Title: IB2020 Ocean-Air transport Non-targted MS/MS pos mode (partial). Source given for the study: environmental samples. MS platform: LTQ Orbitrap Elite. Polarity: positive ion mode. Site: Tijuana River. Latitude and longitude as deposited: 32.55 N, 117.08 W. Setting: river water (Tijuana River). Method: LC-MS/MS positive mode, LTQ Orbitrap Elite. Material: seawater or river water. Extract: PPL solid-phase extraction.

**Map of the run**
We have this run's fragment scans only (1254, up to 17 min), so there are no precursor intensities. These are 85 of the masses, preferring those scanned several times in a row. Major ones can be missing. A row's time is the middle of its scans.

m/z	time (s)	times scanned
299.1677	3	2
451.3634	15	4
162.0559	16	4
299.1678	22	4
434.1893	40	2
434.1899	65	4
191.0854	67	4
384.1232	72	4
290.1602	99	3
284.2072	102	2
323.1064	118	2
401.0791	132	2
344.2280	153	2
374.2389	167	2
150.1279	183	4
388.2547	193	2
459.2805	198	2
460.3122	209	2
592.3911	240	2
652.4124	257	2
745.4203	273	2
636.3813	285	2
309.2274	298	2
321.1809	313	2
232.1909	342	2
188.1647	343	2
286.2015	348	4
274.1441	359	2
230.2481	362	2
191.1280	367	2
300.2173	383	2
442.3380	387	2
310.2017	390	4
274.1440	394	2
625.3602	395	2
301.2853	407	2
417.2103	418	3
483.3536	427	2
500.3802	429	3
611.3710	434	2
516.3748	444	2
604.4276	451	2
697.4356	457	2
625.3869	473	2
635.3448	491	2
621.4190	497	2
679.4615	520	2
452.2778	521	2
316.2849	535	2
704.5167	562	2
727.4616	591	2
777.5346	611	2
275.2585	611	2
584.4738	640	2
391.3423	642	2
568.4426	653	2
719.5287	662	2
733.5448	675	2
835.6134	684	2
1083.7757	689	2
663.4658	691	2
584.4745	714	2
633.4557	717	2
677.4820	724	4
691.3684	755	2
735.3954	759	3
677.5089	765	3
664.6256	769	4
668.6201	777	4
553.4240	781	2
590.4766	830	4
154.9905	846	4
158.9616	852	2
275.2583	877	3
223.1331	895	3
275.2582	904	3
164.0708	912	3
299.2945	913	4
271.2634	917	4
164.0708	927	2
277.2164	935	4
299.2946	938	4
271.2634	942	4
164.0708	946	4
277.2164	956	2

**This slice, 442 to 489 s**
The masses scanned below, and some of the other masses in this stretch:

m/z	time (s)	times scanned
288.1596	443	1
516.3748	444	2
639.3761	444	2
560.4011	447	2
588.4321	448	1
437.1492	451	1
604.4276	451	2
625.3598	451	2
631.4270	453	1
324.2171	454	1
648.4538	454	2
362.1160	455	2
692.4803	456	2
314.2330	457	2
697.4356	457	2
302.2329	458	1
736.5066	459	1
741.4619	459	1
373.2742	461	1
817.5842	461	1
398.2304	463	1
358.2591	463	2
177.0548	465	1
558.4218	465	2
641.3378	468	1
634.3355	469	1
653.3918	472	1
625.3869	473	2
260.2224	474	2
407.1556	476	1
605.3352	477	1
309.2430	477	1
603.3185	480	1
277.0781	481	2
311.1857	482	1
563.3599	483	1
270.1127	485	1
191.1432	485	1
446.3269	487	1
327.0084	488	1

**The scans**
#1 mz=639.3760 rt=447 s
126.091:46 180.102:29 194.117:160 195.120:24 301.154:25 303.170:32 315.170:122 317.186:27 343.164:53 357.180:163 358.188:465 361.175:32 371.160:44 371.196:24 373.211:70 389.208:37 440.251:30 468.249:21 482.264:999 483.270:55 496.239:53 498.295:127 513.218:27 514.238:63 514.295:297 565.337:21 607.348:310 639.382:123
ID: Likely formula C35H50N4O7 ([M+H]+, ion C35H51N4O7+). (p = 0.78). Likely class: Tetrapyrroles and derivatives. This scan alone may not settle the call.
Peaks:
- 607.348 C34H47N4O6+ loss of CH4O
- 498.295 C28H40N3O5+
- 482.264 C27H36N3O5+
- 373.211 C21H29N2O4+
- 371.160 C20H23N2O5+
- 358.188 C20H26N2O4+•
- 357.180 C20H25N2O4+
- 343.164 C19H23N2O4+
- 194.117 C11H16NO2+
- 126.091 C7H12NO+

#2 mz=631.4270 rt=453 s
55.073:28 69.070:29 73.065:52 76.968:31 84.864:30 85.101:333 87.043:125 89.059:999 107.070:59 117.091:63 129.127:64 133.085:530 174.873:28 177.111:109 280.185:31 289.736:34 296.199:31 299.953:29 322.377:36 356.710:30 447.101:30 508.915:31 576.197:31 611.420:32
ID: [M+H]+ of C30H62O13; best candidate, uncertain: CCCCCCOCCOCCOCCOCCOCCOCCOCCOCCOCCOCCOCCOCCO. (p = 0.53). Likely class: Organooxygen compounds.
Chance of each structure for C30H62O13 [M+H]+:
- CCCCCCOCCOCCOCCOCCOCCOCCOCCOCCOCCOCCOCCOCCO: 0.53
- not listed: 0.47
Peaks:
- 177.111 C8H17O4+
- 133.085 C6H13O3+
- 129.127 C8H17O+
- 117.091 C6H13O2+
- 107.070 C4H11O3+
- 89.059 C4H9O2+
- 87.043 C4H7O2+
- 85.101 C6H13+
- 73.065 C4H9O+

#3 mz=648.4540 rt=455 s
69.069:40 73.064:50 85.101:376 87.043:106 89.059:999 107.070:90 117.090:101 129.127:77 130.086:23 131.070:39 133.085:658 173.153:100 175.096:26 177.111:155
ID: Comes out with scan 2, and together they fit one molecule, C30H62O13, as [M+H]+ there and [M+NH4]+ here. [M+NH4]+ of C30H62O13; best candidate, uncertain: CCCCCCOCCOCCOCCOCCOCCOCCOCCOCCOCCOCCOCCOCCO. (p = 0.53). Likely class: Organooxygen compounds.
Chance of each structure for C30H62O13 [M+NH4]+:
- CCCCCCOCCOCCOCCOCCOCCOCCOCCOCCOCCOCCOCCOCCO: 0.53
- CCC(C)CCOCCOCCOCCOCCOCCOCCOCCOCCOCCOCCOCCOCCO (in silico): 0.03
- not listed: 0.44
Peaks:
- 177.111 C8H17O4+
- 173.153 C10H21O2+
- 133.085 C6H13O3+
- 129.127 C8H17O+
- 117.090 C6H13O2+
- 107.070 C4H11O3+
- 89.059 C4H9O2+
- 87.043 C4H7O2+
- 85.101 C6H13+
- 73.064 C4H9O+

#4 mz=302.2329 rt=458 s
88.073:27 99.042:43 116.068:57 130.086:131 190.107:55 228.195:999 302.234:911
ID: Candidate ion formulas, none certain: C16H32NO4+, score 0.83. Top candidate: [M+H]+ of C16H31NO4. If C16H32NO4+: peaks explained: 228.195 C13H26NO2+, 190.107 C8H16NO4+, 130.086 C6H12NO2+.

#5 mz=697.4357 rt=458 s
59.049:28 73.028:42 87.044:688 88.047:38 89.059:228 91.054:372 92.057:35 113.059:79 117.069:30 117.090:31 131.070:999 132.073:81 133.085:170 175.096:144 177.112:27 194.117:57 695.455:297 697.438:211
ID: Likely formula C32H66O14 ([M+Na]+, ion C32H66NaO14+). (p = 0.87). Likely class: Organooxygen compounds. This ion alone may not settle the call.
Peaks:
- 697.438 precursor
- 175.096 C8H15O4+
- 133.085 C6H13O3+
- 131.070 C6H11O3+
- 113.059 C6H9O2+
- 91.054 C7H7+
- 89.059 C4H9O2+
- 87.044 C4H7O2+
- 73.028 C3H5O2+

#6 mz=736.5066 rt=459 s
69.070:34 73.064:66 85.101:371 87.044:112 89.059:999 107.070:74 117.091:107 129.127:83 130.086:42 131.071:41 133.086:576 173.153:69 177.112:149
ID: Likely formula C34H70O15 ([M+NH4]+, ion C34H74NO15+). (p = 0.86).
Chance of each structure for C34H70O15 [M+NH4]+:
- CCCCCCOCCOCCOCCOCCOCCOCCOCCOCCOCCOCCOCCOCCOCCOCCO (in silico): 0.16
- not listed: 0.84
Peaks:
- 177.112 C8H17O4+
- 173.153 C10H21O2+
- 133.086 C6H13O3+
- 131.071 C6H11O3+
- 129.127 C8H17O+
- 117.091 C6H13O2+
- 107.070 C4H11O3+
- 89.059 C4H9O2+
- 87.044 C4H7O2+
- 85.101 C6H13+
- 73.064 C4H9O+

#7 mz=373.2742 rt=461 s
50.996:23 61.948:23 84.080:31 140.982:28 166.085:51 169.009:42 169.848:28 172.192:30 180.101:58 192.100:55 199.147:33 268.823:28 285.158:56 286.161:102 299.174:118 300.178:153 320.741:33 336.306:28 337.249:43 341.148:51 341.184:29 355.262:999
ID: Likely formula C24H36O3 ([M+H]+, ion C24H37O3+). (p = 0.81). Likely class: Steroids and steroid derivatives.
Peaks:
- 355.262 C24H35O2+ loss of H2O

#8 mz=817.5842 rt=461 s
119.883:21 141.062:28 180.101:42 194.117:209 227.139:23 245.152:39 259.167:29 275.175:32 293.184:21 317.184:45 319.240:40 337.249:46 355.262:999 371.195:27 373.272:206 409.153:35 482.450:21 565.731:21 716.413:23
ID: Ion formula probably C48H81O10+. The call may need more than this one scan. (p = 0.62).
Peaks:
- 373.272 C24H37O3+
- 355.262 C24H35O2+
- 319.240 C24H31+

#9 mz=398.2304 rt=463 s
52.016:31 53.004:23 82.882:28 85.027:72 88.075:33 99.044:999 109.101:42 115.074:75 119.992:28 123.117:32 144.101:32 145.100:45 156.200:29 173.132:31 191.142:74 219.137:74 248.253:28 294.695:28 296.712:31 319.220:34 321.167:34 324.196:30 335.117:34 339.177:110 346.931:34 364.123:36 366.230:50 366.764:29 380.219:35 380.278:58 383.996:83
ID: Candidate ion formulas, none certain: C17H37NO7P+, score 0.67. Top candidate: [M+H]+ of C17H36NO7P. If C17H37NO7P+: fragments: 219.137 C14H19O2+, 191.142 C13H19O+, 115.074 C6H11O2+, 109.101 C8H13+, 99.044 C5H7O2+, 85.027 C4H5O2+.

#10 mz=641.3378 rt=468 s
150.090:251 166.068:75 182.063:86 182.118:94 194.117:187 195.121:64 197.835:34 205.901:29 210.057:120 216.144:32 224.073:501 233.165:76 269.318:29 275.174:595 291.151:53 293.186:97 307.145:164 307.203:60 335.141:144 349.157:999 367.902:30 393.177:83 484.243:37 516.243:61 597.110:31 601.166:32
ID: Ion formula probably C34H49N4O6S+. (p = 0.66).
Peaks:
- 293.186 C16H25N2O3+
- 291.151 C16H23N2OS+
- 275.174 C16H23N2O2+
- 224.073 C11H14NO2S+
- 210.057 C10H12NO2S+
- 194.117 C11H16NO2+
- 182.118 C10H16NO2+
- 182.063 C9H12NOS+
- 166.068 C9H12NS+
- 150.090 C9H12NO+

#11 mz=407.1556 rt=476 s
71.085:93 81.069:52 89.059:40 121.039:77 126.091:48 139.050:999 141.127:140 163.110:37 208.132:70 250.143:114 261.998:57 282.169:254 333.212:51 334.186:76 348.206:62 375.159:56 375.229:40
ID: Ion formula probably C17H27O11+. This ion alone may not settle the call.

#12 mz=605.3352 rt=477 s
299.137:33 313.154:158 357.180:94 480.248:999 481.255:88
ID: Candidate ion formulas, none certain: C29H50N4NaO6S+, score 0.20.

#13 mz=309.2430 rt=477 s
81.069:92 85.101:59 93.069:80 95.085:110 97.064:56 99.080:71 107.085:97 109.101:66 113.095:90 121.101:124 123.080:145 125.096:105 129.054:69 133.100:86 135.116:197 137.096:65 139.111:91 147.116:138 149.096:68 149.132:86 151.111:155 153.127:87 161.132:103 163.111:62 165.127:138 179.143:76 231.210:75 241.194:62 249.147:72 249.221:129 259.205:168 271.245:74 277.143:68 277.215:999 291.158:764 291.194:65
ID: Likely formula C19H32O3 ([M+H]+, ion C19H33O3+). (p = 0.77).
Peaks:
- 277.215 C18H29O2+ loss of CH4O
- 259.205 C18H27O+
- 249.221 C17H29O+ loss of C2H4O2
- 241.194 C18H25+
- 231.210 C17H27+ loss of C2H6O3
- 179.143 C12H19O+
- 165.127 C11H17O+
- 163.111 C11H15O+
- 161.132 C12H17+
- 153.127 C10H17O+
- 151.111 C10H15O+
- 149.132 C11H17+
- 149.096 C10H13O+
- 147.116 C11H15+
- 139.111 C9H15O+
- 137.096 C9H13O+
- 135.116 C10H15+
- 133.100 C10H13+
- 129.054 C6H9O3+
- 125.096 C8H13O+
- 123.080 C8H11O+
- 121.101 C9H13+
- 113.095 C7H13O+
- 109.101 C8H13+
- 107.085 C8H11+
- 99.080 C6H11O+
- 97.064 C6H9O+
- 95.085 C7H11+
- 93.069 C7H9+
- 85.101 C6H13+
- 81.069 C6H9+

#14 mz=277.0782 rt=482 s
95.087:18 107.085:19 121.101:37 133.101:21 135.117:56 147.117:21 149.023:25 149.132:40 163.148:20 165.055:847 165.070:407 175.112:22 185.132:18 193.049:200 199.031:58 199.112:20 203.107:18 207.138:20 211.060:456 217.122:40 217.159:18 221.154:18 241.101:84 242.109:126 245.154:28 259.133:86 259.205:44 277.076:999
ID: Likely calcium adduct ion: CaC10H21O4S+. (p = 0.54)

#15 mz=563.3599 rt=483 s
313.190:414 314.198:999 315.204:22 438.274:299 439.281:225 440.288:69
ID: Candidate ion formulas, none certain: C33H47N4O4+, score 0.19.

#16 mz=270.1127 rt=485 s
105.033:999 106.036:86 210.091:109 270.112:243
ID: Likely formula C16H15NO3 ([M+H]+, ion C16H16NO3+). (p = 0.78). Likely class: Organooxygen compounds.
Chance of each structure for C16H15NO3 [M+H]+:
- methyl 5-benzoyl-2,3-dihydro-1H-pyrrolizine-1-carboxylate, COC(=O)C1CCn2c(C(=O)c3ccccc3)ccc21: 0.18
- methyl 1-benzoyl-2,3-dihydropyrrolizine-1-carboxylate, COC(=O)C1(C(=O)c2ccccc2)CCn2cccc21: 0.03
- not listed: 0.79
Peaks:
- 270.112 precursor
- 210.091 C14H12NO+ loss of C2H4O2
- 105.033 C7H5O+

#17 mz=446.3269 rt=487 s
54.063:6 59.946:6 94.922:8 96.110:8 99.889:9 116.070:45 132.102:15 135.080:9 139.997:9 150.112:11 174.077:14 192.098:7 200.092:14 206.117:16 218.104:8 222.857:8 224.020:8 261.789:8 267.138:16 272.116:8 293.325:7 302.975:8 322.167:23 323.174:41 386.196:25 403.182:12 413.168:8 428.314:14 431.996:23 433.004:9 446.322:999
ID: Ion formula C27H44NO4+; adduct and structure open.

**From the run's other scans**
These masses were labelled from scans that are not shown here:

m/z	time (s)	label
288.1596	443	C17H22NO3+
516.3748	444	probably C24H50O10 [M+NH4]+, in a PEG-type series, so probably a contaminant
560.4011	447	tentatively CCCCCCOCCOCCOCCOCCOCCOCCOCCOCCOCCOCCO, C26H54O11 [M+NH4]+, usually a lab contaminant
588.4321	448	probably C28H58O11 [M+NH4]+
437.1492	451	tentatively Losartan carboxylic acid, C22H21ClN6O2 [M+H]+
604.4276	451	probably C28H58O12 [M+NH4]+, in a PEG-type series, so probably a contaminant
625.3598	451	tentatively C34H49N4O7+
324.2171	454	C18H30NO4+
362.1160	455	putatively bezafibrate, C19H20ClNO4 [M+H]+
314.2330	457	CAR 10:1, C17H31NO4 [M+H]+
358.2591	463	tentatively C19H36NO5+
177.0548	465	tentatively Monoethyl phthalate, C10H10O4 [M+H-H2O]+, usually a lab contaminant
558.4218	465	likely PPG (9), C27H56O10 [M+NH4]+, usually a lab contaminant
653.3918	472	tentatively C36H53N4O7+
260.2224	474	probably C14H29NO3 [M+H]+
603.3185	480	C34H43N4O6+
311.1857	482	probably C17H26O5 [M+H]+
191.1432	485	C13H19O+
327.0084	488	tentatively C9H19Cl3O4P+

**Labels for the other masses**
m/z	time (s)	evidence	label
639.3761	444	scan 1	probably C35H50N4O7 [M+H]+
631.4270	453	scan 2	tentatively CCCCCCOCCOCCOCCOCCOCCOCCOCCOCCOCCOCCOCCOCCO, C30H62O13 [M+H]+, usually a lab contaminant
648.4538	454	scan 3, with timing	probably [M+NH4]+ of the molecule that gives 631.4270 (tentatively CCCCCCOCCOCCOCCOCCOCCOCCOCCOCCOCCOCCOCCOCCO), usually a lab contaminant
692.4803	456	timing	probably [M+NH4]+ of the molecule that gives 697.4356 (C32H66O14)
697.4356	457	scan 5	probably C32H66O14 [M+Na]+
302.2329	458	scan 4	unassigned
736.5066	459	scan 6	probably C34H70O15 [M+NH4]+, in a PEG-type series, so probably a contaminant
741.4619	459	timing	probably [M+Na]+ of the molecule that gives 736.5066 (C34H70O15), in a PEG-type series, so probably a contaminant
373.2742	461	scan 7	probably C24H36O3 [M+H]+
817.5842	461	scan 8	tentatively C48H81O10+
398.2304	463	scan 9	unassigned
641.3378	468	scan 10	tentatively C34H49N4O6S+
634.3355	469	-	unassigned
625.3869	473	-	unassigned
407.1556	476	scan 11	tentatively C17H27O11+
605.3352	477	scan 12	unassigned
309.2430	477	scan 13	probably C19H32O3 [M+H]+
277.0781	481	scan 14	probably a calcium adduct ion
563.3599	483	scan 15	unassigned
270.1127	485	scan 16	probably C16H15NO3 [M+H]+
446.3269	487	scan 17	probably C27H44NO4+

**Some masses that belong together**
- At 453 s, 2 masses probably come from one molecule, tentatively CCCCCCOCCOCCOCCOCCOCCOCCOCCOCCOCCOCCOCCOCCO (C30H62O13), usually a lab contaminant: 631.4270 [M+H]+ and 648.4538 [M+NH4]+.
- At 457 s, 2 masses probably come from one molecule, C32H66O14: 697.4356 [M+Na]+ and 692.4803 [M+NH4]+.
- At 459 s, 2 masses probably come from one molecule, C34H70O15, in a PEG-type series, so probably a contaminant: 736.5066 [M+NH4]+ and 741.4619 [M+Na]+.